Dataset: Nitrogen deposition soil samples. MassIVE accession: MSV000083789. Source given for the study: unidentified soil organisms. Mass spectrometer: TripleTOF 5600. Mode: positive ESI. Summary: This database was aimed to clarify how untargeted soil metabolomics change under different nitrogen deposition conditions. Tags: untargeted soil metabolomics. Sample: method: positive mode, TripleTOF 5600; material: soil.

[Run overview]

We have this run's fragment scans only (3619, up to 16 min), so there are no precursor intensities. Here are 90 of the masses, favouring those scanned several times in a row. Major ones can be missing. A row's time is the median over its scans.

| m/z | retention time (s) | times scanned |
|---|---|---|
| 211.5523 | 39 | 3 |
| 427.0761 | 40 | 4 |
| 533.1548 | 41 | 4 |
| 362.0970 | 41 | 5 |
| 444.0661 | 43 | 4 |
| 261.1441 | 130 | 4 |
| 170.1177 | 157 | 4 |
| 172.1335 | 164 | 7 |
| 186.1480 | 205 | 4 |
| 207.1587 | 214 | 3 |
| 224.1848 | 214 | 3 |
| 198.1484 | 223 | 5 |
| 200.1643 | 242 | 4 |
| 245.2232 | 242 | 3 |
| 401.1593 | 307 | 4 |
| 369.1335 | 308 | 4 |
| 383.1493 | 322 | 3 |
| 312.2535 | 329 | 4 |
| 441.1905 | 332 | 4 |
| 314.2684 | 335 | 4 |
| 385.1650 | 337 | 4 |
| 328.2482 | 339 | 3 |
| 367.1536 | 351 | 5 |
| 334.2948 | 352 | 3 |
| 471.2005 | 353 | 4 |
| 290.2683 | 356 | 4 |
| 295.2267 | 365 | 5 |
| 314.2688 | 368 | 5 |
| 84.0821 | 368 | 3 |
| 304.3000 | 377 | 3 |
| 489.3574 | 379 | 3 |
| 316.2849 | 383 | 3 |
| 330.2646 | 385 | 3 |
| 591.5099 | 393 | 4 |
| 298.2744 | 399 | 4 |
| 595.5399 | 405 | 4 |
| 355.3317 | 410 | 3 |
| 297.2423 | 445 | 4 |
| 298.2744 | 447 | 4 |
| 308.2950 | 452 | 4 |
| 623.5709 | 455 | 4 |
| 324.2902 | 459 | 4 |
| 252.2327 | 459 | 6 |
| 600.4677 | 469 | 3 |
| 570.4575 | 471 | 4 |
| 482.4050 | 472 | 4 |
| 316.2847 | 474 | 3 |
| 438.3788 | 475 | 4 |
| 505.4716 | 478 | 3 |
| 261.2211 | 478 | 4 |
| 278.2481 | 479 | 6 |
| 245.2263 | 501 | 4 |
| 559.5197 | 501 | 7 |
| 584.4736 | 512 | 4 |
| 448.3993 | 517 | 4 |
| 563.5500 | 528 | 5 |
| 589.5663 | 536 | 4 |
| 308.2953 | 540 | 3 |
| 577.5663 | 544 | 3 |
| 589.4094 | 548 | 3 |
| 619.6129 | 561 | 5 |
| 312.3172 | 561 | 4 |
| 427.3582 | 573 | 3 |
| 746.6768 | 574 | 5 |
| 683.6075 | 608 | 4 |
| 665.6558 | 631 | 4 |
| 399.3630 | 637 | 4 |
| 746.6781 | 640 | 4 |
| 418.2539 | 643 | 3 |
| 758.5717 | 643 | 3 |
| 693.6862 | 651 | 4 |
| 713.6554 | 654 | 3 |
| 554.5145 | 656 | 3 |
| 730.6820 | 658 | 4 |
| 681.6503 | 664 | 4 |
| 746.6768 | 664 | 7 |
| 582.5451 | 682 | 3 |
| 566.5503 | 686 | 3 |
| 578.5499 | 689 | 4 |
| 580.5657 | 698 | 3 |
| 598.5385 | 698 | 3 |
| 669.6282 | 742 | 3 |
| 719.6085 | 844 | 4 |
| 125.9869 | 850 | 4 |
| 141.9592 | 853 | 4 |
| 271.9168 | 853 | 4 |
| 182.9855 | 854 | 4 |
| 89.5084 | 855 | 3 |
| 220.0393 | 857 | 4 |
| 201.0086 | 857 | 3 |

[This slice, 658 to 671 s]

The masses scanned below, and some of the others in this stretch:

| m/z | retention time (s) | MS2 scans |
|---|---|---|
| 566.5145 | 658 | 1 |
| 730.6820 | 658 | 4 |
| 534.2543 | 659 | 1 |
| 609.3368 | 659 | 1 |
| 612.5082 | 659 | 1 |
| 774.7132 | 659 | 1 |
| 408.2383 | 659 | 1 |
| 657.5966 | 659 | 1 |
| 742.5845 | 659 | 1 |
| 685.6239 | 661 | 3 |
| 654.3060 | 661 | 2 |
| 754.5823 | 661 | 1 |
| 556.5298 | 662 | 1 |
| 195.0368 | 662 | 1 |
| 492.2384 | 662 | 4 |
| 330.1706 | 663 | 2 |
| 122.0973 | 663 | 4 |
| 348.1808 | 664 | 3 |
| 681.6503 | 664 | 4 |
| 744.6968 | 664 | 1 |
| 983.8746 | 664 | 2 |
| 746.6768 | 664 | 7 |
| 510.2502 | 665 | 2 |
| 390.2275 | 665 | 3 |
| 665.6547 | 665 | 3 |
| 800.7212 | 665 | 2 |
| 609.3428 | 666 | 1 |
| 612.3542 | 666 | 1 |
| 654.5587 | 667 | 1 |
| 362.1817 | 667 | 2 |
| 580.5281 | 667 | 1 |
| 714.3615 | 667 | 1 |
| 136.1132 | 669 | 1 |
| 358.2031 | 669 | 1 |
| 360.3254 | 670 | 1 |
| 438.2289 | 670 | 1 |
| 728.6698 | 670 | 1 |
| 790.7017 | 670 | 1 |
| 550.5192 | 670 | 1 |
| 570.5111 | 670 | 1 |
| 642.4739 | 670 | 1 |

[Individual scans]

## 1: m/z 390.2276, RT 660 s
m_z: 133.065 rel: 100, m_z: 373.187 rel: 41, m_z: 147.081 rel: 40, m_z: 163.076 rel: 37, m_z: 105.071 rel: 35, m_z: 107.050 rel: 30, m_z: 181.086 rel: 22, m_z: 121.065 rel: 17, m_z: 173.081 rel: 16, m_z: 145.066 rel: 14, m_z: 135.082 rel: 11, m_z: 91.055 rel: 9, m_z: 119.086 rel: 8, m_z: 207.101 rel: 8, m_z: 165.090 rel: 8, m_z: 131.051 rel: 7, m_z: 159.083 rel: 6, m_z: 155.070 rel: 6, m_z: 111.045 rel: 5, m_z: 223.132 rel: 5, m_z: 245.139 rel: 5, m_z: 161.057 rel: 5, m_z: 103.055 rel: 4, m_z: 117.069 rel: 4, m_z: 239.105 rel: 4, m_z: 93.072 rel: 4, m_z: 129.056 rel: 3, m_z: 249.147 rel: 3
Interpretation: Composition C22H32NO5+; not identified further. Confidence 0.99.
Fragment ions: 245.139 C12H21O5+; 223.132 C13H19O3+; 207.101 C12H15O3+; 181.086 C10H13O3+; 173.081 C8H13O4+; 163.076 C10H11O2+; 155.070 C8H11O3+; 147.081 C10H11O+; 133.065 C9H9O+; 121.065 C8H9O+; 119.086 C9H11+; 111.045 C6H7O2+; 107.050 C7H7O+; 105.071 C8H9+; 103.055 C8H7+; 91.055 C7H7+

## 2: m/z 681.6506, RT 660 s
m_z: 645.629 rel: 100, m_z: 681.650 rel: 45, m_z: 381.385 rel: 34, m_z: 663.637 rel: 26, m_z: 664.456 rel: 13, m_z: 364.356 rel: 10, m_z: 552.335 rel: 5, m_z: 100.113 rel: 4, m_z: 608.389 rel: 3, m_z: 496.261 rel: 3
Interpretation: C42H85N2O4+; most likely C42H84N2O4 as [M+H]+. No structure assigned. Confidence 0.97. Likely class: Fatty Acyls.
Fragment ions: 681.650 C42H85N2O4+ (precursor); 663.637 C42H83N2O3+ (loss of H2O); 645.629 C42H81N2O2+ (loss of 2 H2O); 381.385 C24H49N2O+; 364.356 C24H46NO+; 100.113 C6H14N+
Chance of each structure for C42H84N2O4 [M+H]+: CCCCCCC(O)CCCCCCCCCCC(=O)NCCCCCCNC(=O)CCCCCCCCCCC(O)CCCCCC, p=46%; CCCCCCCCC(O)CCCCCCCCC(=O)NCCCCCCNC(=O)CCCCCCCCC(O)CCCCCCCC, p=5%; other, p=49%

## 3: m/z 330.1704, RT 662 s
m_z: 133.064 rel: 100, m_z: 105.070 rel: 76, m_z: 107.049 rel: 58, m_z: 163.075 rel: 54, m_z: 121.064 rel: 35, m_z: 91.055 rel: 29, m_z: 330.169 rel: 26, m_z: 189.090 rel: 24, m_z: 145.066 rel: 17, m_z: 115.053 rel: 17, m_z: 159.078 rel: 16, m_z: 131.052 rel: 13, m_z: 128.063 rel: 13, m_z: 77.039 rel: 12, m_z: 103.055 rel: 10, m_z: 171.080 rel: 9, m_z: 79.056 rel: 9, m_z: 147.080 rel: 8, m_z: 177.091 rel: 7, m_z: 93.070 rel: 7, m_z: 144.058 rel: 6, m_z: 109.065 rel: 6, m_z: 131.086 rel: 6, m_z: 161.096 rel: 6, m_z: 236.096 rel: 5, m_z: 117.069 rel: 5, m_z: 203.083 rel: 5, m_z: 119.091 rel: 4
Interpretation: Level 3: C19H20O4 | [M+NH4]+ | 2,2`-{Methylenebis[(4,1-phenylene)oxymethylene]}bis(oxirane) or isomer | c1cc(OCC2CO2)ccc1Cc1ccc(OCC2CO2)cc1.
Fragment ions: 330.169 C19H24NO4+ (precursor); 189.090 C12H13O2+; 171.080 C12H11O+; 163.075 C10H11O2+; 147.080 C10H11O+; 145.066 C10H9O+; 133.064 C9H9O+; 128.063 C10H8+•; 121.064 C8H9O+; 107.049 C7H7O+; 103.055 C8H7+; 93.070 C7H9+; 91.055 C7H7+; 77.039 C6H5+

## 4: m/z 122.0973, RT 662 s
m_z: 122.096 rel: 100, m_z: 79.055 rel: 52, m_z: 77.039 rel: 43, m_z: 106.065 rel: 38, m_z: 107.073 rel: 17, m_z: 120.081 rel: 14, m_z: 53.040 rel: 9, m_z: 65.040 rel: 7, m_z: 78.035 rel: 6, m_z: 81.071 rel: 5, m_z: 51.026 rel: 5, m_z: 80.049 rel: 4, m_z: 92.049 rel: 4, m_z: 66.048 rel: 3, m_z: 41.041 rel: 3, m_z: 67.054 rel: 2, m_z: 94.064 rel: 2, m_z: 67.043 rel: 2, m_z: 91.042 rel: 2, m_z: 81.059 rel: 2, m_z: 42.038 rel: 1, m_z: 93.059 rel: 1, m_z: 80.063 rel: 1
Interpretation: C8H12N+; most likely C8H11N as [M+H]+. No structure assigned. Confidence 0.99. Likely class: Pyridines and derivatives.
Fragment ions: 122.096 C8H12N+ (precursor); 107.073 C7H9N+•; 106.065 C7H8N+ (loss of CH4); 92.049 C6H6N+ (loss of C2H6); 81.071 C6H9+ (loss of C2H3N); 80.049 C5H6N+ (loss of C3H6); 79.055 C6H7+ (loss of C2H5N); 78.035 C5H4N+ (loss of C3H8); 77.039 C6H5+ (loss of C2H7N); 67.054 C5H7+ (loss of C3H5N)
Chance of each structure for C8H11N [M+H]+: 2,4,6-Trimethylpyridine, Cc1cc(C)nc(C)c1, p=28%; 2,3,6-trimethylpyridine, Cc1ccc(C)c(C)n1, p=6%; 2,3,5-Trimethylpyridine, Cc1cnc(C)c(C)c1, p=4%; other, p=62%

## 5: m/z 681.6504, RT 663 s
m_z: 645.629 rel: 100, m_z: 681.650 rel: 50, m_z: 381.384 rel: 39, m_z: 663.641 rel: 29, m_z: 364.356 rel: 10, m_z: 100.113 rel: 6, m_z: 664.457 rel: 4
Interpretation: C42H85N2O4+; most likely C42H84N2O4 as [M+H]+. No structure assigned. Confidence 0.98. Likely class: Fatty Acyls.
Fragment ions: 681.650 C42H85N2O4+ (precursor); 663.641 C42H83N2O3+ (loss of H2O); 645.629 C42H81N2O2+ (loss of 2 H2O); 381.384 C24H49N2O+; 364.356 C24H46NO+
Chance of each structure for C42H84N2O4 [M+H]+: CCCCCCC(O)CCCCCCCCCCC(=O)NCCCCCCNC(=O)CCCCCCCCCCC(O)CCCCCC, p=46%; CCCCCCCCC(O)CCCCCCCCC(=O)NCCCCCCNC(=O)CCCCCCCCC(O)CCCCCCCC, p=5%; other, p=49%

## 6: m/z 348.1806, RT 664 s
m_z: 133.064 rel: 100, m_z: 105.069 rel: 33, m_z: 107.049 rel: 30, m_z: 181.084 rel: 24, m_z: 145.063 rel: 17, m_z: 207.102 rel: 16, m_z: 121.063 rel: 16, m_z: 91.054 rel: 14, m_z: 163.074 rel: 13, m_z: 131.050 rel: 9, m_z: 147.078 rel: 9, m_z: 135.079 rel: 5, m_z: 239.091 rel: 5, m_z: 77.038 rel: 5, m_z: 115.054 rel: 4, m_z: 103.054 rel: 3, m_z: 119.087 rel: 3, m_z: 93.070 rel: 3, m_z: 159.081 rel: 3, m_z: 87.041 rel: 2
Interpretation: Composition C19H26NO5+; not identified further. Confidence 1.00.
Fragment ions: 239.091 C12H15O5+; 207.102 C12H15O3+; 133.064 C9H9O+; 131.050 C9H7O+; 107.049 C7H7O+; 105.069 C8H9+; 91.054 C7H7+

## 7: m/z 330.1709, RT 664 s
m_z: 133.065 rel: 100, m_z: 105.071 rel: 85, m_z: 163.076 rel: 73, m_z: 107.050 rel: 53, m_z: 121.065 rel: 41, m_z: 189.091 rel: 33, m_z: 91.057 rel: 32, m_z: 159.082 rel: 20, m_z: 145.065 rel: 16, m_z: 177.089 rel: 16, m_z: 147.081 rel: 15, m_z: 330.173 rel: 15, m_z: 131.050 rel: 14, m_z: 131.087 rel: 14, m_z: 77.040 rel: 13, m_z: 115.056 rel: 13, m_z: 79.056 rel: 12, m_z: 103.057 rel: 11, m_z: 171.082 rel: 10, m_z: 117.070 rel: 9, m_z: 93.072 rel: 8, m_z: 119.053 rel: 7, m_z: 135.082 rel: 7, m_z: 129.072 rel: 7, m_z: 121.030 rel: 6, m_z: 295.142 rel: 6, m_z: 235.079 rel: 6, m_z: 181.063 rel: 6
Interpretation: [M+NH4]+ of C19H20O4. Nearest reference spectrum 2,2`-{Methylenebis[(4,1-phenylene)oxymethylene]}bis(oxirane), c1cc(OCC2CO2)ccc1Cc1ccc(OCC2CO2)cc1; the fit is partial, so an isomer is as likely.
Fragment ions: 330.173 C19H24NO4+ (precursor); 189.091 C12H13O2+; 171.082 C12H11O+; 163.076 C10H11O2+; 147.081 C10H11O+; 145.065 C10H9O+; 133.065 C9H9O+; 121.065 C8H9O+; 117.070 C9H9+; 107.050 C7H7O+; 77.040 C6H5+

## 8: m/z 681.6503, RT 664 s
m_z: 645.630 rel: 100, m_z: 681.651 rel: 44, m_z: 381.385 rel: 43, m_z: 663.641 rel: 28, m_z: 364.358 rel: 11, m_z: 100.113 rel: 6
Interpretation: C42H85N2O4+; most likely C42H84N2O4 as [M+H]+. No structure assigned. Confidence 0.98. Likely class: Fatty Acyls.
Fragment ions: 681.651 C42H85N2O4+ (precursor); 663.641 C42H83N2O3+ (loss of H2O); 645.630 C42H81N2O2+ (loss of 2 H2O); 381.385 C24H49N2O+; 364.358 C24H46NO+; 100.113 C6H14N+
Chance of each structure for C42H84N2O4 [M+H]+: CCCCCCC(O)CCCCCCCCCCC(=O)NCCCCCCNC(=O)CCCCCCCCCCC(O)CCCCCC, p=46%; CCCCCCCCC(O)CCCCCCCCC(=O)NCCCCCCNC(=O)CCCCCCCCC(O)CCCCCCCC, p=5%; other, p=49%

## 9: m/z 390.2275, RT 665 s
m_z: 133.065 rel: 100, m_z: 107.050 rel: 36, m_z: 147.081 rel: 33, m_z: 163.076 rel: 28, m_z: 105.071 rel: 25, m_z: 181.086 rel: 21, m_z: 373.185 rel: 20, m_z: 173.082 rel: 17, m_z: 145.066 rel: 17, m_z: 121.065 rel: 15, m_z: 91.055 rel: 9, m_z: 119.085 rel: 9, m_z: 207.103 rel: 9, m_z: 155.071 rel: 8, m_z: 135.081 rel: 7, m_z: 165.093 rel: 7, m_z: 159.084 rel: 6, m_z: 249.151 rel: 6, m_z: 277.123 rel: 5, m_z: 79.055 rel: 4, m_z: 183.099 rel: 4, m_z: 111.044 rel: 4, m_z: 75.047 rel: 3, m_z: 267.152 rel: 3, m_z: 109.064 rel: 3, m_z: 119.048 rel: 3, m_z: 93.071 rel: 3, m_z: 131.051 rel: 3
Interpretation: Composition C22H32NO5+; not identified further. Confidence 0.99.
Fragment ions: 277.123 C19H17O2+; 207.103 C12H15O3+; 181.086 C10H13O3+; 173.082 C8H13O4+; 163.076 C10H11O2+; 155.071 C8H11O3+; 147.081 C10H11O+; 145.066 C10H9O+; 135.081 C9H11O+; 133.065 C9H9O+; 121.065 C8H9O+; 119.085 C9H11+; 107.050 C7H7O+; 91.055 C7H7+

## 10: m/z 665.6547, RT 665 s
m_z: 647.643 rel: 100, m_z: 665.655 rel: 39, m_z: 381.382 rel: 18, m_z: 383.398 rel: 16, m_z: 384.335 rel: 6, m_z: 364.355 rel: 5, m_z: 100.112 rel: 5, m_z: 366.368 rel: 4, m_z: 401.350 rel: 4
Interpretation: C42H85N2O3+; most likely C42H84N2O3 as [M+H]+. No structure assigned. Confidence 1.00. Likely class: Fatty Acyls.
Fragment ions: 665.655 C42H85N2O3+ (precursor); 647.643 C42H83N2O2+ (loss of H2O); 383.398 C24H51N2O+; 381.382 C24H49N2O+; 100.112 C6H14N+
Chance of each structure for C42H84N2O3 [M+H]+: CCCCCCCCCCCCCCCCCC(=O)NCCCCCCNC(=O)CCCCCCCCCCC(O)CCCCCC (in silico), p=16%; CCCCCCCCCCCCCCCCCC(=O)NCCCCCCNC(=O)CC(O)CCCCCCCCCCCCCCC (in silico), p=4%; other, p=80%

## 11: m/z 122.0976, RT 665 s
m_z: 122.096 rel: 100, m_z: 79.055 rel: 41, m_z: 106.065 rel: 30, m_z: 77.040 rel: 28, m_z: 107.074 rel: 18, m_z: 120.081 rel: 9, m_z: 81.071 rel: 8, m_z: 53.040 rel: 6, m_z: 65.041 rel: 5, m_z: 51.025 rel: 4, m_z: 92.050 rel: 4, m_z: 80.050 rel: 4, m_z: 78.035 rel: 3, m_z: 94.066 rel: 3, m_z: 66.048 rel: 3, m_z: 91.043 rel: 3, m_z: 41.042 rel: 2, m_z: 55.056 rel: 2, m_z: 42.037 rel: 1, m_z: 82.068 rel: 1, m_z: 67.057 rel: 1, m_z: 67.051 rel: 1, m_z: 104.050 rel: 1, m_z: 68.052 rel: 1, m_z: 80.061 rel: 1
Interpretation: C8H12N+; most likely C8H11N as [M+H]+. No structure assigned. Confidence 0.99. Likely class: Pyridines and derivatives.
Fragment ions: 122.096 C8H12N+ (precursor); 107.074 C7H9N+•; 106.065 C7H8N+ (loss of CH4); 94.066 C6H8N+ (loss of C2H4); 92.050 C6H6N+ (loss of C2H6); 81.071 C6H9+ (loss of C2H3N); 80.050 C5H6N+ (loss of C3H6); 79.055 C6H7+ (loss of C2H5N); 78.035 C5H4N+ (loss of C3H8); 77.040 C6H5+ (loss of C2H7N)
Chance of each structure for C8H11N [M+H]+: 2,4,6-Trimethylpyridine, Cc1cc(C)nc(C)c1, p=28%; 2,3,6-trimethylpyridine, Cc1ccc(C)c(C)n1, p=6%; 2,3,5-Trimethylpyridine, Cc1cnc(C)c(C)c1, p=4%; other, p=62%

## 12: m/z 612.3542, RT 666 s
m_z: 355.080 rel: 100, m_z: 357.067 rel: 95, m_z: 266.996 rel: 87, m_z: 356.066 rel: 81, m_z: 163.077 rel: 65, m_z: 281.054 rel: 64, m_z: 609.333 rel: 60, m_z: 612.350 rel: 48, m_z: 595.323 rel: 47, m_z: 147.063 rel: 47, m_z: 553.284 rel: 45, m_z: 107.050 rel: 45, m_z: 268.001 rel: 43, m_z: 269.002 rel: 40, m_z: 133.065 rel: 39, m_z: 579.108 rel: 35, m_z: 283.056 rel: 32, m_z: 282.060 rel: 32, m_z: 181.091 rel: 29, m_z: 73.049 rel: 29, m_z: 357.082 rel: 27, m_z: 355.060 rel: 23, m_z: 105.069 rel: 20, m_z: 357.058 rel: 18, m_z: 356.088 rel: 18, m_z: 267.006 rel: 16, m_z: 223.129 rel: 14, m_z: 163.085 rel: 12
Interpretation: Mass differences fit C3H9N to 553.284. Low-mass fragments fit 107.050 C7H7O+. Formula: undetermined. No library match.

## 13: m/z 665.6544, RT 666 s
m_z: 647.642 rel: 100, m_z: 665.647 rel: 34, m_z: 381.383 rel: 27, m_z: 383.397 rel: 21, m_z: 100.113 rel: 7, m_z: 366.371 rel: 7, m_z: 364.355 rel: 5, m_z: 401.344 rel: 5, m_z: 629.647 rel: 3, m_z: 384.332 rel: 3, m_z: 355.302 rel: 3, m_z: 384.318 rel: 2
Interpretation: C42H85N2O3+; most likely C42H84N2O3 as [M+H]+. No structure assigned. Confidence 1.00. Likely class: Fatty Acyls.
Fragment ions: 647.642 C42H83N2O2+ (loss of H2O); 381.383 C24H49N2O+; 366.371 C24H48NO+; 100.113 C6H14N+
Chance of each structure for C42H84N2O3 [M+H]+: CCCCCCCCCCCCCCCCCC(=O)NCCCCCCNC(=O)CCCCCCCCCCC(O)CCCCCC (in silico), p=16%; CCCCCCCCCCCCCCCCCC(=O)NCCCCCCNC(=O)CC(O)CCCCCCCCCCCCCCC (in silico), p=4%; other, p=80%

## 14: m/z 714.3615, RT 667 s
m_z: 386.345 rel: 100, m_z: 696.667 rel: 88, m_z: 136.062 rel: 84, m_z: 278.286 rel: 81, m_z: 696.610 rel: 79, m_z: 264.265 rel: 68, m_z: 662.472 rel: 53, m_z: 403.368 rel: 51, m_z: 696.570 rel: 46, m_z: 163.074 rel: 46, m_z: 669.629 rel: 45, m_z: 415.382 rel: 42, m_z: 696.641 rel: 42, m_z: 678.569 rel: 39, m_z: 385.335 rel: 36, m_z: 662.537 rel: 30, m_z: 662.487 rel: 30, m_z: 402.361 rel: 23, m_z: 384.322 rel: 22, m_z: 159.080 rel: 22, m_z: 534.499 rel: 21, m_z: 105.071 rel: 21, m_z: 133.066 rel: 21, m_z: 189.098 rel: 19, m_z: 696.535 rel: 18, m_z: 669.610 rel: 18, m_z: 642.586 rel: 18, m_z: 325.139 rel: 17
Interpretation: Low-mass fragments fit 105.071 C8H9+. Formula: undetermined. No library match.

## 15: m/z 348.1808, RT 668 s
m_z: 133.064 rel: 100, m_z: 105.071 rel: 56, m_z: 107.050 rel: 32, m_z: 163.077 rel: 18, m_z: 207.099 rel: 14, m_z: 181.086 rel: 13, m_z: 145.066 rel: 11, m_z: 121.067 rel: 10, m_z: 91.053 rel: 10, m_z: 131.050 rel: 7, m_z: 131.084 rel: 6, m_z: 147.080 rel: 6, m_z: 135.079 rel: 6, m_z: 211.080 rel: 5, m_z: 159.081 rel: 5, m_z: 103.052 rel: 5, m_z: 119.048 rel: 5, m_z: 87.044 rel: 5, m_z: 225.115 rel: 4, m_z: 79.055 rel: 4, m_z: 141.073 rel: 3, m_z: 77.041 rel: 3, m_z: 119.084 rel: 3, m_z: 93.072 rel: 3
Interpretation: Tentative composition C19H26NO5+. Another ion of the same compound would help confirm this.

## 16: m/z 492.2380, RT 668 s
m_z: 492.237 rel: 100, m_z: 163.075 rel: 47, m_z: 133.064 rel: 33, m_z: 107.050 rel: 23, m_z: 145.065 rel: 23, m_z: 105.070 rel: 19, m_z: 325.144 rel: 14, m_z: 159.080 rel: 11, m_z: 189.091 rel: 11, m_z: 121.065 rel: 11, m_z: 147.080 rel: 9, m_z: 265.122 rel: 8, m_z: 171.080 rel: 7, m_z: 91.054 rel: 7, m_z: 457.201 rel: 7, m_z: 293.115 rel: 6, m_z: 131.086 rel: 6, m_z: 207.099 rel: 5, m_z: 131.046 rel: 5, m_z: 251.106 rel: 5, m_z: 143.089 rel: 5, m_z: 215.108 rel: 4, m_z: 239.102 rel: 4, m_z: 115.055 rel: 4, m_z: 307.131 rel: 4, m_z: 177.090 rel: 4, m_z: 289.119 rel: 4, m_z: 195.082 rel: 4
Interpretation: C29H34NO6+; most likely C29H30O6 as [M+NH4]+. No structure assigned. Confidence 0.95.
Fragment ions: 492.237 C29H34NO6+ (precursor); 457.201 C29H29O5+ (loss of H2O + NH3); 325.144 C20H21O4+; 307.131 C20H19O3+; 265.122 C18H17O2+; 251.106 C17H15O2+; 215.108 C14H15O2+; 189.091 C12H13O2+; 171.080 C12H11O+; 163.075 C10H11O2+; 159.080 C11H11O+; 145.065 C10H9O+; 131.086 C10H11+; 121.065 C8H9O+; 115.055 C9H7+; 107.050 C7H7O+; 105.070 C8H9+; 91.054 C7H7+
Chance of each structure for C29H30O6 [M+NH4]+: c1ccc(OCC2CO2)c(Cc2cccc(Cc3ccccc3OCC3CO3)c2OCC2CO2)c1, p=9%; CC(c1ccc(OCC2CO2)cc1)(c1ccc(OCC2CO2)cc1)c1ccc(OCC2CO2)cc1, p=6%; c1cc(OCC2CO2)ccc1Cc1ccc(Cc2ccc(OCC3CO3)cc2)c(OCC2CO2)c1, p=4%; other, p=81%

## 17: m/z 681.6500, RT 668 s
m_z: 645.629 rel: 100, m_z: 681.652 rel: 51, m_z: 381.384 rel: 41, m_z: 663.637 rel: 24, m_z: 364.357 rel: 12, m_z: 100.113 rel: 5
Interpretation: Composition C42H85N2O4+; not identified further. Confidence 0.98. Likely class: Fatty Acyls.
Fragment ions: 681.652 C42H85N2O4+ (precursor); 663.637 C42H83N2O3+ (loss of H2O); 645.629 C42H81N2O2+ (loss of 2 H2O); 381.384 C24H49N2O+; 364.357 C24H46NO+; 100.113 C6H14N+

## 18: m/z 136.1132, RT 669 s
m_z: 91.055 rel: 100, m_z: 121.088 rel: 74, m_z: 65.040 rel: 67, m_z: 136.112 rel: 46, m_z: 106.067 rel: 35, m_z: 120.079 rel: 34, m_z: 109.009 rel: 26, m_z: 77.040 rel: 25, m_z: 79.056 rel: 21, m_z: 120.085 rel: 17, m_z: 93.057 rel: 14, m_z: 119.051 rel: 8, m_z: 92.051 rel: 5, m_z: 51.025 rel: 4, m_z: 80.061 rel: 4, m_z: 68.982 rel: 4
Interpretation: Mass differences fit C2H7N to 91.055, C3H9N to 77.040. Low-mass fragments fit 92.051 C6H6N+, 91.055 C7H7+. Formula: undetermined. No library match.

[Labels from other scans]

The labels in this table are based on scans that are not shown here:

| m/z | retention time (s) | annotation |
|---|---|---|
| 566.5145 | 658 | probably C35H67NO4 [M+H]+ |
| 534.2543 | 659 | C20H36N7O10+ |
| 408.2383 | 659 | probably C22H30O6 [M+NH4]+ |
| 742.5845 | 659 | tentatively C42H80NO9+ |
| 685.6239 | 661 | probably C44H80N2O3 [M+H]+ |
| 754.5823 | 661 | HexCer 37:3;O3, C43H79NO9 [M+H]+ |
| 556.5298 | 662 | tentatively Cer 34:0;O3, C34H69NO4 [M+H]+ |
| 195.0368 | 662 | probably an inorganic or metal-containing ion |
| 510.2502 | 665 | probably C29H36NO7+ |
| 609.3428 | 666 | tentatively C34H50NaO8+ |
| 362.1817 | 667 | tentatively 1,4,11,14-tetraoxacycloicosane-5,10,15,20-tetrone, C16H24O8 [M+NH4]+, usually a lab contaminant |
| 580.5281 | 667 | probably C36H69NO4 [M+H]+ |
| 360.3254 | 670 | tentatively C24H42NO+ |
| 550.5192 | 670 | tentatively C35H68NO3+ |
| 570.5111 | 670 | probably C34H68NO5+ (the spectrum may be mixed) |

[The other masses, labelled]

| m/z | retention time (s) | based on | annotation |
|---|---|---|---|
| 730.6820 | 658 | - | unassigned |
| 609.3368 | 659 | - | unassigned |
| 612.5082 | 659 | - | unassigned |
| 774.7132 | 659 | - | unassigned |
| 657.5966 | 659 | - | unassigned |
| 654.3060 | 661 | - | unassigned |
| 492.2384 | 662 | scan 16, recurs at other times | probably C29H30O6 [M+NH4]+ (perhaps background, or a peak's tail) |
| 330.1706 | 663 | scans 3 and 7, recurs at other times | tentatively 2,2`-{Methylenebis[(4,1-phenylene)oxymethylene]}bis(oxirane) or an isomer, C19H20O4 [M+NH4]+, usually a lab contaminant (perhaps background, or a peak's tail) |
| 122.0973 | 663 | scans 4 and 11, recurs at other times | probably C8H11N [M+H]+ (perhaps background, or a peak's tail) |
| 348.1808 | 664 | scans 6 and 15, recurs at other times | C19H26NO5+ (perhaps background, or a peak's tail) |
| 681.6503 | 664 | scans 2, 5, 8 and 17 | probably C42H84N2O4 [M+H]+ |
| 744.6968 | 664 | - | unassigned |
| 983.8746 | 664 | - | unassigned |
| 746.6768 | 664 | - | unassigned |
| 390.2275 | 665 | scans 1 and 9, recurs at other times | C22H32NO5+ (perhaps background, or a peak's tail) |
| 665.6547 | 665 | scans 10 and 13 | probably C42H84N2O3 [M+H]+ |
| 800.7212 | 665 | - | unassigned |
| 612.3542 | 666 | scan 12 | unassigned |
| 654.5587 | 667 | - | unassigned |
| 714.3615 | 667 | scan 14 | unassigned |
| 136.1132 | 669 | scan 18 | unassigned |
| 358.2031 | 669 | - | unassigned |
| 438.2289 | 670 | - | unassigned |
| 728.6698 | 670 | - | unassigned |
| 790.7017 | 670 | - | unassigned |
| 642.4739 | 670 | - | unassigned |